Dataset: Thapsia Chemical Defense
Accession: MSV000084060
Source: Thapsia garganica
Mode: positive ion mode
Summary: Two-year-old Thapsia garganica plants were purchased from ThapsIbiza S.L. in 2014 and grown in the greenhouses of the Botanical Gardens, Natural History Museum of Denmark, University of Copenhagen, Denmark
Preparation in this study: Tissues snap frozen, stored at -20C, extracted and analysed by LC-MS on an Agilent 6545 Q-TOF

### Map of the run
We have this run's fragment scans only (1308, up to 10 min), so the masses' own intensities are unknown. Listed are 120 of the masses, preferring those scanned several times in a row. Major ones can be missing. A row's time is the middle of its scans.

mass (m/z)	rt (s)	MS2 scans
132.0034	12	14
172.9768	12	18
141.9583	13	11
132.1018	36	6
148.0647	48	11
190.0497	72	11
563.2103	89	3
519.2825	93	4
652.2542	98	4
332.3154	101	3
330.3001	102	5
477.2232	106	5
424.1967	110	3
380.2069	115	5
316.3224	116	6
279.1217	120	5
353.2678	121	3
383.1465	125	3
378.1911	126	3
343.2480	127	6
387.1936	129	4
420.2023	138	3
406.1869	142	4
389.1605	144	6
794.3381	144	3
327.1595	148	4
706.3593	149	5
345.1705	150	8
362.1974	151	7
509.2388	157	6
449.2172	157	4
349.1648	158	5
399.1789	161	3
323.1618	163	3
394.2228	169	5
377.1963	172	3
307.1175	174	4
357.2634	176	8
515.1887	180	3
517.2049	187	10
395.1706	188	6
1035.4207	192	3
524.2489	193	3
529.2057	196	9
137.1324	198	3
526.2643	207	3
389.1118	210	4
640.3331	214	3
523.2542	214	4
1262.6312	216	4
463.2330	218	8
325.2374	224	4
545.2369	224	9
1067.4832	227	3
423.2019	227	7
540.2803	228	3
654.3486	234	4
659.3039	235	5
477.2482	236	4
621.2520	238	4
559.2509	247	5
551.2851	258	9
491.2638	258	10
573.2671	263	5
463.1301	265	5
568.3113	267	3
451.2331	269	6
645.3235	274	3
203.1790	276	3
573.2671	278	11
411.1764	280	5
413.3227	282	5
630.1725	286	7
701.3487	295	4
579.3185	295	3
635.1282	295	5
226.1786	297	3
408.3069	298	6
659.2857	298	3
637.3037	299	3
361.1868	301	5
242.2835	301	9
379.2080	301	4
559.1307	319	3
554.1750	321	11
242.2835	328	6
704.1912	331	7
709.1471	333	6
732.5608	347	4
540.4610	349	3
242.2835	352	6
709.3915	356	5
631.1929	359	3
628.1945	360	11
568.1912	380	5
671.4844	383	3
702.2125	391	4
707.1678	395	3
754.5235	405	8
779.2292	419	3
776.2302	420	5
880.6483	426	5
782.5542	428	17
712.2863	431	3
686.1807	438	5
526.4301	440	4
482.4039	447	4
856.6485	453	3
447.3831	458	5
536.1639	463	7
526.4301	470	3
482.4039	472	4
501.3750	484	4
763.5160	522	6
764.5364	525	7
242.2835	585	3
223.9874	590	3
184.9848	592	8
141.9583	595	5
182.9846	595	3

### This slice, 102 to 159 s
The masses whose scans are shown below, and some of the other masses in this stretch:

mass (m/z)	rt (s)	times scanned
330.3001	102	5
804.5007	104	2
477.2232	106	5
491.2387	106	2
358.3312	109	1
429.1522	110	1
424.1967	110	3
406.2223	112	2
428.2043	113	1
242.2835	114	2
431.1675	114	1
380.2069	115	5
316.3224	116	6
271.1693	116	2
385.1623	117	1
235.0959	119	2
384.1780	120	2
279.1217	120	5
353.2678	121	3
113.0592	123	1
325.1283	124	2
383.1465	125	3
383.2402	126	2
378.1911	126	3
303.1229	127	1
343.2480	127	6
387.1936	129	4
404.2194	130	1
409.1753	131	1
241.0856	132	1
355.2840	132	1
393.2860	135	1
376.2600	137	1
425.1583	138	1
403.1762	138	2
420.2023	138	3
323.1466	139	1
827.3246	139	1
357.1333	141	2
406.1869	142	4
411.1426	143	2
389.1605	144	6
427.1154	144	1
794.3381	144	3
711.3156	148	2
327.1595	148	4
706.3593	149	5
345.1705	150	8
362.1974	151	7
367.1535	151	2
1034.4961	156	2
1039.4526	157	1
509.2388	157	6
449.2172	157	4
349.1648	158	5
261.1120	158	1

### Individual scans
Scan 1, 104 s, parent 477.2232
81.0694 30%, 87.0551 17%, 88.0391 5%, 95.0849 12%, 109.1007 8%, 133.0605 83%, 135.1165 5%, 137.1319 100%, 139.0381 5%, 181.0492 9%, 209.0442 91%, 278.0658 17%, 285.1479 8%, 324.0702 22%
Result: Tentative composition C24H33N2O8+. A better scan would help confirm this. Estimated probability 0.76.
Peak formulas, by exact mass:
m/z 81.0694 C6H9+
m/z 87.0551 C3H7N2O+
m/z 88.0391 C3H6NO2+
m/z 95.0849 C7H11+
m/z 109.1007 C8H13+
m/z 133.0605 C4H9N2O3+
m/z 135.1165 C10H15+
m/z 137.1319 C10H17+
m/z 139.0381 C7H7O3+
m/z 181.0492 C9H9O4+
m/z 209.0442 C10H9O5+
m/z 278.0658 C13H12NO6+
m/z 285.1479 C18H21O3+
m/z 324.0702 C14H14NO8+

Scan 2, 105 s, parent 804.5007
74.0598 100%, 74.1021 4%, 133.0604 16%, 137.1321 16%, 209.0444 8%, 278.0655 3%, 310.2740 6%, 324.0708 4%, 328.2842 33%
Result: Fragments with one fitting formula: 137.1321 C10H17+, 74.0598 C3H8NO+. Formula: undetermined. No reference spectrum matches.

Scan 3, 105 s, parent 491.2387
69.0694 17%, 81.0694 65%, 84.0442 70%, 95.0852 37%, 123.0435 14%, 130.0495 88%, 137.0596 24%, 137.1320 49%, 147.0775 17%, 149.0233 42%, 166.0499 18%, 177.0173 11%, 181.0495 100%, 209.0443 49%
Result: Tentative composition C25H35N2O8+. Estimated probability 0.81.
Peak formulas, by exact mass:
m/z 69.0694 C5H9+
m/z 81.0694 C6H9+
m/z 84.0442 C4H6NO+
m/z 95.0852 C7H11+
m/z 123.0435 C7H7O2+
m/z 130.0495 C5H8NO3+
m/z 137.0596 C8H9O2+
m/z 137.1320 C10H17+
m/z 149.0233 C8H5O3+
m/z 166.0499 C8H8NO3+
m/z 177.0173 C9H5O4+
m/z 181.0495 C9H9O4+
m/z 209.0443 C10H9O5+

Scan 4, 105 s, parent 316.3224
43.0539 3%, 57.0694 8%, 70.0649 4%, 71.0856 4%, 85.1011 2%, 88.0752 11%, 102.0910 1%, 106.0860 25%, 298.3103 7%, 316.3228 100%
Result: The ion is C19H42NO2+. Estimated probability 1.00.
Peak formulas, by exact mass:
m/z 43.0539 C3H7+
m/z 57.0694 C4H9+
m/z 71.0856 C5H11+
m/z 85.1011 C6H13+
m/z 298.3103 C19H40NO+ (loss of H2O)
m/z 316.3228 precursor

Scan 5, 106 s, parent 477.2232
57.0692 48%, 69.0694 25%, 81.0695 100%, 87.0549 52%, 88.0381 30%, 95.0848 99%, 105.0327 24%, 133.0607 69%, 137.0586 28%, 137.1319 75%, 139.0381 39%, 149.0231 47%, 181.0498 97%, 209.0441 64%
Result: The ion is C24H33N2O8+. Estimated probability 0.93. Class: Carboxylic acids and derivatives.
Peak formulas, by exact mass:
m/z 57.0692 C4H9+
m/z 69.0694 C5H9+
m/z 81.0695 C6H9+
m/z 87.0549 C3H7N2O+
m/z 88.0381 C3H6NO2+
m/z 95.0848 C7H11+
m/z 105.0327 C7H5O+
m/z 133.0607 C4H9N2O3+
m/z 137.0586 C8H9O2+
m/z 137.1319 C10H17+
m/z 139.0381 C7H7O3+
m/z 149.0231 C8H5O3+
m/z 181.0498 C9H9O4+
m/z 209.0441 C10H9O5+

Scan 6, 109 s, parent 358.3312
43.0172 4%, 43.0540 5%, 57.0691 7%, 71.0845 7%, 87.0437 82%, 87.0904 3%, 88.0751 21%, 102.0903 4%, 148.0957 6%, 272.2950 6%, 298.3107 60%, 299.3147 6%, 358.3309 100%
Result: Tentative composition C21H44NO3+. Estimated probability 0.52.
Peak formulas, by exact mass:
m/z 43.0172 C2H3O+
m/z 43.0540 C3H7+
m/z 57.0691 C4H9+
m/z 71.0845 C5H11+
m/z 87.0437 C4H7O2+
m/z 88.0751 C4H10NO+
m/z 102.0903 C5H12NO+
m/z 148.0957 C6H14NO3+
m/z 272.2950 C17H38NO+ (loss of C4H6O2)
m/z 298.3107 C19H40NO+ (loss of C2H4O2)
m/z 358.3309 precursor
Candidates for C21H43NO3 [M+H]+, with the chance of each:
CCCCCCCCCCCCCCCN(CCO)CCOC(C)=O (in silico) (0.10)
something else (0.90)

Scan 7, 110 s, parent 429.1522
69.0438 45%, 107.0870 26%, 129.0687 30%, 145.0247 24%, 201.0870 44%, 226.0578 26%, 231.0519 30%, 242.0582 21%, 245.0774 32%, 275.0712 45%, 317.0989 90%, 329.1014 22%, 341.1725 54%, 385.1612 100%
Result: Tentative composition C21H26NaO8+. A better scan would help confirm this. Estimated probability 0.75.
Peak formulas, by exact mass:
m/z 129.0687 C10H9+
m/z 145.0247 C7H6NaO2+
m/z 201.0870 C11H14NaO2+
m/z 242.0582 C14H10O4+•
m/z 245.0774 C12H14NaO4+
m/z 317.0989 C15H18NaO6+
m/z 385.1612 C20H26NaO6+ (loss of CO2)

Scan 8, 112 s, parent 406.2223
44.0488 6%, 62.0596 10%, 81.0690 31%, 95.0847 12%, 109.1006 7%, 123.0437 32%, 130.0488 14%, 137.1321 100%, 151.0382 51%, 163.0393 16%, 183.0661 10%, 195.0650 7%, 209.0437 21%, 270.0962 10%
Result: Likely formula C22H31NO6 ([M+H]+, ion C22H32NO6+). Estimated probability 0.97. Class: Prenol lipids.
Peak formulas, by exact mass:
m/z 44.0488 C2H6N+
m/z 62.0596 C2H8NO+
m/z 81.0690 C6H9+
m/z 95.0847 C7H11+
m/z 109.1006 C8H13+
m/z 123.0437 C7H7O2+
m/z 130.0488 C5H8NO3+
m/z 137.1321 C10H17+
m/z 151.0382 C8H7O3+
m/z 163.0393 C9H7O3+
m/z 183.0661 C9H11O4+
m/z 195.0650 C10H11O4+
m/z 209.0437 C10H9O5+
m/z 270.0962 C12H16NO6+

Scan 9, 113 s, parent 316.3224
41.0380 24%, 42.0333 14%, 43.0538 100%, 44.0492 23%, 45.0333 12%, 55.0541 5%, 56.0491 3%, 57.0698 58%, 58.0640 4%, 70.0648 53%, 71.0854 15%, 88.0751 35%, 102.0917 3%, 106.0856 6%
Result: Likely formula C19H41NO2 ([M+H]+, ion C19H42NO2+). Estimated probability 0.94. Class: Organonitrogen compounds.
Peak formulas, by exact mass:
m/z 41.0380 C3H5+
m/z 42.0333 C2H4N+
m/z 43.0538 C3H7+
m/z 44.0492 C2H6N+
m/z 45.0333 C2H5O+
m/z 55.0541 C4H7+
m/z 57.0698 C4H9+
m/z 70.0648 C4H8N+
m/z 71.0854 C5H11+
m/z 88.0751 C4H10NO+
m/z 106.0856 C4H12NO2+
Candidates for C19H41NO2 [M+H]+, with the chance of each:
2-[2-hydroxyethyl(pentadecyl)amino]ethanol, CCCCCCCCCCCCCCCN(CCO)CCO (0.44)
2-[2-hydroxyethyl(13-methyltetradecyl)amino]ethanol, CC(C)CCCCCCCCCCCCN(CCO)CCO (0.04)
something else (0.52)

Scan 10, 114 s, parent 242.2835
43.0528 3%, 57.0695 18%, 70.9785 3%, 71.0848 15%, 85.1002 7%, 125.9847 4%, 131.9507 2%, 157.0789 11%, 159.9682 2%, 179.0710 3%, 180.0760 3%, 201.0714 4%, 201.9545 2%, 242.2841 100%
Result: The ion is C16H36N+. Estimated probability 0.99. Class: Organonitrogen compounds.
Peak formulas, by exact mass:
m/z 57.0695 C4H9+
m/z 71.0848 C5H11+
m/z 85.1002 C6H13+
m/z 242.2841 precursor

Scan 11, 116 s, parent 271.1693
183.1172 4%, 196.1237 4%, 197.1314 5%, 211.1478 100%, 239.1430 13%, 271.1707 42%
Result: Tentative composition C18H23O2+. Estimated probability 0.66.
Peak formulas, by exact mass:
m/z 197.1314 C15H17+ (loss of C3H6O2)
m/z 211.1478 C16H19+ (loss of C2H4O2)
m/z 239.1430 C17H19O+ (loss of CH4O)
m/z 271.1707 precursor

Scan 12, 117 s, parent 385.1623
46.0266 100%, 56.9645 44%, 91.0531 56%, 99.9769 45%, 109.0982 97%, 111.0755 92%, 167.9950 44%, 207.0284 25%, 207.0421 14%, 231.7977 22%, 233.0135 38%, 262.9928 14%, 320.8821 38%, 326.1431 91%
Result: Tentative composition C20H26NaO6+. Much of the strong signal is not assigned to this ion.

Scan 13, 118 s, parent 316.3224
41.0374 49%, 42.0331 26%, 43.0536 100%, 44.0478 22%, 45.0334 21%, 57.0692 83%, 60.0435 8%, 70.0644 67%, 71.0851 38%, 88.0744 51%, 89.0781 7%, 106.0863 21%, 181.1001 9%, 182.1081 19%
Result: Likely formula C19H41NO2 ([M+H]+, ion C19H42NO2+). Estimated probability 0.92. Class: Organonitrogen compounds.
Peak formulas, by exact mass:
m/z 41.0374 C3H5+
m/z 42.0331 C2H4N+
m/z 43.0536 C3H7+
m/z 45.0334 C2H5O+
m/z 57.0692 C4H9+
m/z 60.0435 C2H6NO+
m/z 70.0644 C4H8N+
m/z 71.0851 C5H11+
m/z 88.0744 C4H10NO+
m/z 106.0863 C4H12NO2+
Candidates for C19H41NO2 [M+H]+, with the chance of each:
2-[2-hydroxyethyl(pentadecyl)amino]ethanol, CCCCCCCCCCCCCCCN(CCO)CCO (0.44)
2-[2-hydroxyethyl(13-methyltetradecyl)amino]ethanol, CC(C)CCCCCCCCCCCCN(CCO)CCO (0.04)
something else (0.52)

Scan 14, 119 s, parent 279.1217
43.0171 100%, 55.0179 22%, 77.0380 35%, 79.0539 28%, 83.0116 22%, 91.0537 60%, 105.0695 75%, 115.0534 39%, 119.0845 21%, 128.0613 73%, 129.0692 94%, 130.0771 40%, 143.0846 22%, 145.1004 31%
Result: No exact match. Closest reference: 3-methylidene-4-[(E)-3-methyl-4-(4-methyl-5-oxooxolan-2-yl)but-2-enyl]oxolan-2-one, C=C1C(=O)OCC1CC=C(C)CC1CC(C)C(=O)O1 ([M+H]+ 265.1434), shifted by +13.9793 (+O -H2). Ion C15H19O5+, neutral C15H18O5. Probably CH2 oxidized to a carbonyl; the site is not known. The link is tentative.
Peak formulas, by exact mass:
m/z 43.0171 C2H3O+
m/z 55.0179 C3H3O+
m/z 77.0380 C6H5+
m/z 79.0539 C6H7+
m/z 83.0116 C4H3O2+
m/z 91.0537 C7H7+
m/z 105.0695 C8H9+
m/z 115.0534 C9H7+
m/z 119.0845 C9H11+
m/z 128.0613 C10H8+•
m/z 129.0692 C10H9+
m/z 130.0771 C10H10+•
m/z 143.0846 C11H11+
m/z 145.1004 C11H13+

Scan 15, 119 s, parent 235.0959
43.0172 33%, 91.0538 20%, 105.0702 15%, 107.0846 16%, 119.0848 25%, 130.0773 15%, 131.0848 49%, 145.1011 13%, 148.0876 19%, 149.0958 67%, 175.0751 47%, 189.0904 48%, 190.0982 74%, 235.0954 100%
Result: The ion is C13H15O4+. Estimated probability 1.00.
Peak formulas, by exact mass:
m/z 43.0172 C2H3O+
m/z 91.0538 C7H7+
m/z 105.0702 C8H9+
m/z 107.0846 C8H11+
m/z 119.0848 C9H11+
m/z 130.0773 C10H10+•
m/z 131.0848 C10H11+
m/z 145.1011 C11H13+ (loss of C2H2O4)
m/z 148.0876 C10H12O+•
m/z 149.0958 C10H13O+ (loss of C3H2O3)
m/z 175.0751 C11H11O2+ (loss of C2H4O2)
m/z 189.0904 C12H13O2+ (loss of CH2O2)
m/z 190.0982 C12H14O2+•
m/z 235.0954 precursor

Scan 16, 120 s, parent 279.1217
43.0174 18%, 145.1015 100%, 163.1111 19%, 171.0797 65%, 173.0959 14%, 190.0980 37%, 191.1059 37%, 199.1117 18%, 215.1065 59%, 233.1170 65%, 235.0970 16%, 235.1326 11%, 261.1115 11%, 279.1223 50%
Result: Likely formula C15H18O5 ([M+H]+, ion C15H19O5+). Estimated probability 0.96.
Peak formulas, by exact mass:
m/z 43.0174 C2H3O+
m/z 145.1015 C11H13+
m/z 163.1111 C11H15O+
m/z 171.0797 C12H11O+
m/z 173.0959 C12H13O+
m/z 190.0980 C12H14O2+•
m/z 191.1059 C12H15O2+ (loss of C3H4O3)
m/z 199.1117 C14H15O+ (loss of CH4O4)
m/z 215.1065 C14H15O2+ (loss of CH2O2 + H2O)
m/z 233.1170 C14H17O3+ (loss of CH2O2)
m/z 235.0970 C13H15O4+ (loss of C2H4O)
m/z 235.1326 C14H19O3+ (loss of CO2)
m/z 261.1115 C15H17O4+ (loss of H2O)
m/z 279.1223 precursor

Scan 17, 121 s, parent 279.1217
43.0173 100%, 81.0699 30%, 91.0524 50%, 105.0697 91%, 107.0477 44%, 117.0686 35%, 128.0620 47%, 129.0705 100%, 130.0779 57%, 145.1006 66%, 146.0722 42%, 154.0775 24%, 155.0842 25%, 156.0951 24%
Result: The ion is C15H19O5+. Estimated probability 1.00.
Peak formulas, by exact mass:
m/z 43.0173 C2H3O+
m/z 81.0699 C6H9+
m/z 105.0697 C8H9+
m/z 107.0477 C7H7O+
m/z 117.0686 C9H9+
m/z 128.0620 C10H8+•
m/z 129.0705 C10H9+
m/z 130.0779 C10H10+•
m/z 145.1006 C11H13+
m/z 146.0722 C10H10O+•
m/z 154.0775 C12H10+•
m/z 155.0842 C12H11+

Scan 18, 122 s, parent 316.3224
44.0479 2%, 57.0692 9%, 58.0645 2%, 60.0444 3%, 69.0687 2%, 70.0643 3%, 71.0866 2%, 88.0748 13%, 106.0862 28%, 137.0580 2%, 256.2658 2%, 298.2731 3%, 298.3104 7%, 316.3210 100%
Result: The ion is C19H42NO2+. Estimated probability 1.00.
Peak formulas, by exact mass:
m/z 57.0692 C4H9+
m/z 58.0645 C3H8N+
m/z 60.0444 C2H6NO+
m/z 69.0687 C5H9+
m/z 70.0643 C4H8N+
m/z 71.0866 C5H11+
m/z 88.0748 C4H10NO+
m/z 106.0862 C4H12NO2+
m/z 298.3104 C19H40NO+ (loss of H2O)
m/z 316.3210 precursor
Candidates, with the chance of each:
2-[2-hydroxyethyl(pentadecyl)amino]ethanol, CCCCCCCCCCCCCCCN(CCO)CCO as [M+H]+ (0.53)
FA 19:0, CCCCCCCCCCCCCCCCCCC(=O)O as [M+NH4]+ (0.04)
something else (0.43)

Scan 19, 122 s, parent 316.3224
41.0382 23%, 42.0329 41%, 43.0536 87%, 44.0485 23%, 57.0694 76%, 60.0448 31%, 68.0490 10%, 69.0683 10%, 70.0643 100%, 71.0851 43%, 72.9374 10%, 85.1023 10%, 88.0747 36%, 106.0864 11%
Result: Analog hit: 2,2'-(Tetradecylimino)diethanol | CCCCCCCCCCCCCCN(CCO)CCO | [M+H]+ | delta +14.0157 | +CH2. Formula C19H41NO2, [M+H]+. Likely change: one more CH2 (methylated form or homolog). The scaffold is a hypothesis.
Peak formulas, by exact mass:
m/z 41.0382 C3H5+
m/z 42.0329 C2H4N+
m/z 43.0536 C3H7+
m/z 44.0485 C2H6N+
m/z 57.0694 C4H9+
m/z 60.0448 C2H6NO+
m/z 68.0490 C4H6N+
m/z 70.0643 C4H8N+
m/z 71.0851 C5H11+
m/z 88.0747 C4H10NO+
m/z 106.0864 C4H12NO2+

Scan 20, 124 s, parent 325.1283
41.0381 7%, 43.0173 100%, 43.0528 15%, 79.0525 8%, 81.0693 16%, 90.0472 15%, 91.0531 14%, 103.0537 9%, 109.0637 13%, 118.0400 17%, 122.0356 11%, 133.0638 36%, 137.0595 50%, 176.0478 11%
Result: Likely formula C16H20O7 ([M+H]+, ion C16H21O7+). Estimated probability 0.95.
Peak formulas, by exact mass:
m/z 41.0381 C3H5+
m/z 43.0173 C2H3O+
m/z 81.0693 C6H9+
m/z 90.0472 C7H6+•
m/z 91.0531 C7H7+
m/z 103.0537 C8H7+
m/z 109.0637 C7H9O+
m/z 118.0400 C8H6O+•
m/z 122.0356 C7H6O2+•
m/z 133.0638 C9H9O+
m/z 137.0595 C8H9O2+

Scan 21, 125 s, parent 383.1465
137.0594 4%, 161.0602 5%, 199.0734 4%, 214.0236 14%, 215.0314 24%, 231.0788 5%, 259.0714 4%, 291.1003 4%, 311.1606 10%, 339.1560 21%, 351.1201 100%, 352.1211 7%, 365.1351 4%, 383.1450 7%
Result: Likely formula C20H24O6 ([M+Na]+, ion C20H24NaO6+). Estimated probability 0.92.
Peak formulas, by exact mass:
m/z 161.0602 C10H9O2+
m/z 214.0236 C10H7NaO4+•
m/z 215.0314 C10H8NaO4+
m/z 311.1606 C18H24NaO3+ (loss of C2O3)
m/z 339.1560 C19H24NaO4+ (loss of CO2)
m/z 351.1201 C19H20NaO5+ (loss of CH4O)
m/z 383.1450 precursor

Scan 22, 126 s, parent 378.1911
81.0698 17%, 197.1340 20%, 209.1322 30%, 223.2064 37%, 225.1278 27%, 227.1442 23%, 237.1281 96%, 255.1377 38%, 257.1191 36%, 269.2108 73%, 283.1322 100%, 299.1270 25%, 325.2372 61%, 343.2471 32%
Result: Elutes with scan 21, and together they fit one molecule, C20H24O6, as [M+Na]+ there and [M+NH4]+ here. The ion is then C20H28NO6+.
Peak formulas, by exact mass:
m/z 81.0698 C6H9+
m/z 209.1322 C16H17+
m/z 225.1278 C16H17O+
m/z 227.1442 C16H19O+
m/z 237.1281 C17H17O+
m/z 255.1377 C17H19O2+
m/z 257.1191 C19H15N+•
m/z 283.1322 C18H19O3+
m/z 299.1270 C18H19O4+

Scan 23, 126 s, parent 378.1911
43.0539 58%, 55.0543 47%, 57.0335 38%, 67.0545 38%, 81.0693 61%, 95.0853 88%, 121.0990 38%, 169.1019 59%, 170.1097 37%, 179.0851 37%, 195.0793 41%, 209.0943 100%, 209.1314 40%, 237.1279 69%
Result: Comes out with scan 21, and together they fit one molecule, C20H24O6, as [M+Na]+ there and [M+NH4]+ here. So this ion is probably C20H28NO6+.
Peak formulas, by exact mass:
m/z 43.0539 C3H7+
m/z 55.0543 C4H7+
m/z 57.0335 C3H5O+
m/z 67.0545 C5H7+
m/z 81.0693 C6H9+
m/z 95.0853 C7H11+
m/z 169.1019 C13H13+
m/z 170.1097 C13H14+•
m/z 179.0851 C14H11+
m/z 195.0793 C14H11O+
m/z 209.1314 C16H17+
m/z 237.1279 C17H17O+

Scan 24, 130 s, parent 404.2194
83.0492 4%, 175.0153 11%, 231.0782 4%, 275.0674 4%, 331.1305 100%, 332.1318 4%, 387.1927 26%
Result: Likely metal adduct ion. Estimated probability 0.57.

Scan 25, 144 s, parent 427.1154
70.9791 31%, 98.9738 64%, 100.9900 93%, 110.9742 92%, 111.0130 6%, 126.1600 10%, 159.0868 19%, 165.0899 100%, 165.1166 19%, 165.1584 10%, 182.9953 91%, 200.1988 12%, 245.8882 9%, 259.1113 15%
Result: Tentative composition C21H24KO7+. Another ion of the same compound would help confirm this. Much of the strong signal is not assigned to this ion.

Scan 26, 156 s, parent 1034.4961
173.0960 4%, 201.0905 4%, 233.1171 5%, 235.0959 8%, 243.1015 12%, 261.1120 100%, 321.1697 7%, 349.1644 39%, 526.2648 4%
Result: [2M+NH4]+ of C26H36O10; best candidate, uncertain: Nortrilobolide, CC=C(C)C(=O)OC1CC2C(=C1C)C1OC(=O)C(C)(O)C1(O)C(OC(=O)CCC)CC2(C)OC(C)=O. Another ion of the same compound would help confirm this. Estimated probability 0.57.
Peak formulas, by exact mass:
m/z 233.1171 C14H17O3+
m/z 235.0959 C13H15O4+
m/z 243.1015 C15H15O3+
m/z 261.1120 C15H17O4+
m/z 321.1697 C18H25O5+
m/z 349.1644 C19H25O6+

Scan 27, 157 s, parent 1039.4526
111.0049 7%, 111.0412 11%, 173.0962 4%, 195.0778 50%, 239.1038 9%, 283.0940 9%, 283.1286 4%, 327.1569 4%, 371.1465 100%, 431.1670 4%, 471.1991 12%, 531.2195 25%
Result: Comes out with scan 26, and the two masses fit one molecule, C26H36O10, as [2M+NH4]+ there and [2M+Na]+ here. So this ion is probably C52H72NaO20+.
Peak formulas, by exact mass:
m/z 111.0049 C3H4NaO3+
m/z 111.0412 C4H8NaO2+
m/z 195.0778 C12H12NaO+
m/z 239.1038 C14H16NaO2+
Candidates for C26H36O10 [2M+Na]+, with the chance of each:
Nortrilobolide, CC=C(C)C(=O)OC1CC2C(=C1C)C1OC(=O)C(C)(O)C1(O)C(OC(=O)CCC)CC2(C)OC(C)=O (0.24)
something else (0.76)

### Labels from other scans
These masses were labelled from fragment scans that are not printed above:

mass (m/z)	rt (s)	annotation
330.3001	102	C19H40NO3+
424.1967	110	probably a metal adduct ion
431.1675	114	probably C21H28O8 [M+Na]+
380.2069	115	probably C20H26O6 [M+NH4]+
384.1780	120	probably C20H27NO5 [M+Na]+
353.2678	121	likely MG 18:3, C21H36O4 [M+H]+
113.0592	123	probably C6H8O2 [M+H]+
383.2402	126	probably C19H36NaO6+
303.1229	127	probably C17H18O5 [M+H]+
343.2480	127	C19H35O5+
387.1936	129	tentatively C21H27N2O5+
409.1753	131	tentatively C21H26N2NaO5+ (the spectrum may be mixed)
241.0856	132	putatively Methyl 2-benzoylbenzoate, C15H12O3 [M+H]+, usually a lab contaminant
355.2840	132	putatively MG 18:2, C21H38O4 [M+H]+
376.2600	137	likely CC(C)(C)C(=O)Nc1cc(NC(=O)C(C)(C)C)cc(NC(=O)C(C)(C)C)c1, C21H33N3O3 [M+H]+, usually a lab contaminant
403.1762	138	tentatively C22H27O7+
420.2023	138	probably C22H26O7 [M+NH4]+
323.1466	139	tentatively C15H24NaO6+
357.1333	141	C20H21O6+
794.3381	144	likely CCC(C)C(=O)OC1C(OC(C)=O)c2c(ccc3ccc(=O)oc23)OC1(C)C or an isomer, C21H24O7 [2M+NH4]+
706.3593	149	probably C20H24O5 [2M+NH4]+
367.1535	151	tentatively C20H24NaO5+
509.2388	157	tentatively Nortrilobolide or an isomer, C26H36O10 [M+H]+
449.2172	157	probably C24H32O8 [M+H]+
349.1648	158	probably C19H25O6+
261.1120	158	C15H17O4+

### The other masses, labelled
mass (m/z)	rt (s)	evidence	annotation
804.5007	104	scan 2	unlabelled
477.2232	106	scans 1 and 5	tentatively C24H33N2O8+
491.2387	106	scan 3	tentatively C25H35N2O8+
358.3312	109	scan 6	tentatively C21H44NO3+
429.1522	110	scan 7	tentatively C21H26NaO8+
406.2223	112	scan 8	probably C22H31NO6 [M+H]+
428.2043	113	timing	probably [M+Na]+ of the molecule that gives 406.2223 (C22H31NO6)
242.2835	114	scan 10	C16H36N+
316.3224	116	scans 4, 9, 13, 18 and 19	probably C19H41NO2 [M+H]+
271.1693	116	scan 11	tentatively C18H23O2+
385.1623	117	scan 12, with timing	probably [M+Na]+ of the molecule that gives 380.2069 (C20H26O6)
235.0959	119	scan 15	C13H15O4+
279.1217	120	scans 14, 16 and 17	probably C15H18O5 [M+H]+
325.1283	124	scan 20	probably C16H20O7 [M+H]+
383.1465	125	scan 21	probably C20H24O6 [M+Na]+
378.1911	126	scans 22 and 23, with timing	probably [M+NH4]+ of the molecule that gives 383.1465 (C20H24O6)
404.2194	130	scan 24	probably a metal adduct ion
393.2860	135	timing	probably [M+NH4]+ of the molecule that gives 376.2600 (C21H33N3O3), usually a lab contaminant
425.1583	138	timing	probably [M+Na]+ of the molecule that gives 420.2023 (C22H26O7)
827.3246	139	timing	probably [2M+Na]+ of the molecule that gives 420.2023 (C22H26O7)
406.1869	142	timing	probably [M+NH4]+ of the molecule that gives 794.3381 (C21H24O7)
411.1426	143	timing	probably [M+Na]+ of the molecule that gives 794.3381 (C21H24O7)
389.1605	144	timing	probably [M+H]+ of the molecule that gives 794.3381 (C21H24O7)
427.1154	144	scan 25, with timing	probably [M+K]+ of the molecule that gives 794.3381 (C21H24O7)
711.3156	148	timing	probably [2M+Na]+ of the molecule that gives 706.3593 (C20H24O5)
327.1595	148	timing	probably [M+H-H2O]+ of the molecule that gives 706.3593 (C20H24O5)
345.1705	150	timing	probably [M+H]+ of the molecule that gives 706.3593 (C20H24O5)
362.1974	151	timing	probably [M+NH4]+ of the molecule that gives 706.3593 (C20H24O5)
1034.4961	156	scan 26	tentatively Nortrilobolide, C26H36O10 [2M+NH4]+
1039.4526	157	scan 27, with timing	probably [2M+Na]+ of the molecule that gives 509.2388 (tentatively Nortrilobolide or an isomer)

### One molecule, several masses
- At 112 s, 2 masses probably come from one molecule, C22H31NO6: 406.2223 [M+H]+ and 428.2043 [M+Na]+.
- At 115 s, 2 masses probably come from one molecule, C20H26O6: 380.2069 [M+NH4]+ and 385.1623 [M+Na]+.
- At 125 s, 2 masses probably come from one molecule, C20H24O6: 383.1465 [M+Na]+ and 378.1911 [M+NH4]+.
- At 137 s, 2 masses probably come from one molecule, likely CC(C)(C)C(=O)Nc1cc(NC(=O)C(C)(C)C)cc(NC(=O)C(C)(C)C)c1 (C21H33N3O3), usually a lab contaminant: 376.2600 [M+H]+ and 393.2860 [M+NH4]+.
- At 138 s, 3 masses probably come from one molecule, C22H26O7: 420.2023 [M+NH4]+, 425.1583 [M+Na]+ and 827.3246 [2M+Na]+.
- At 144 s, 5 masses probably come from one molecule, likely CCC(C)C(=O)OC1C(OC(C)=O)c2c(ccc3ccc(=O)oc23)OC1(C)C or an isomer (C21H24O7): 794.3381 [2M+NH4]+, 389.1605 [M+H]+, 411.1426 [M+Na]+, 406.1869 [M+NH4]+ and 427.1154 [M+K]+.
- At 149 s, 5 masses probably come from one molecule, C20H24O5: 706.3593 [2M+NH4]+, 345.1705 [M+H]+, 362.1974 [M+NH4]+, 327.1595 [M+H-H2O]+ and 711.3156 [2M+Na]+.
- At 157 s, 2 masses probably come from one molecule, tentatively Nortrilobolide or an isomer (C26H36O10): 509.2388 [M+H]+ and 1039.4526 [2M+Na]+.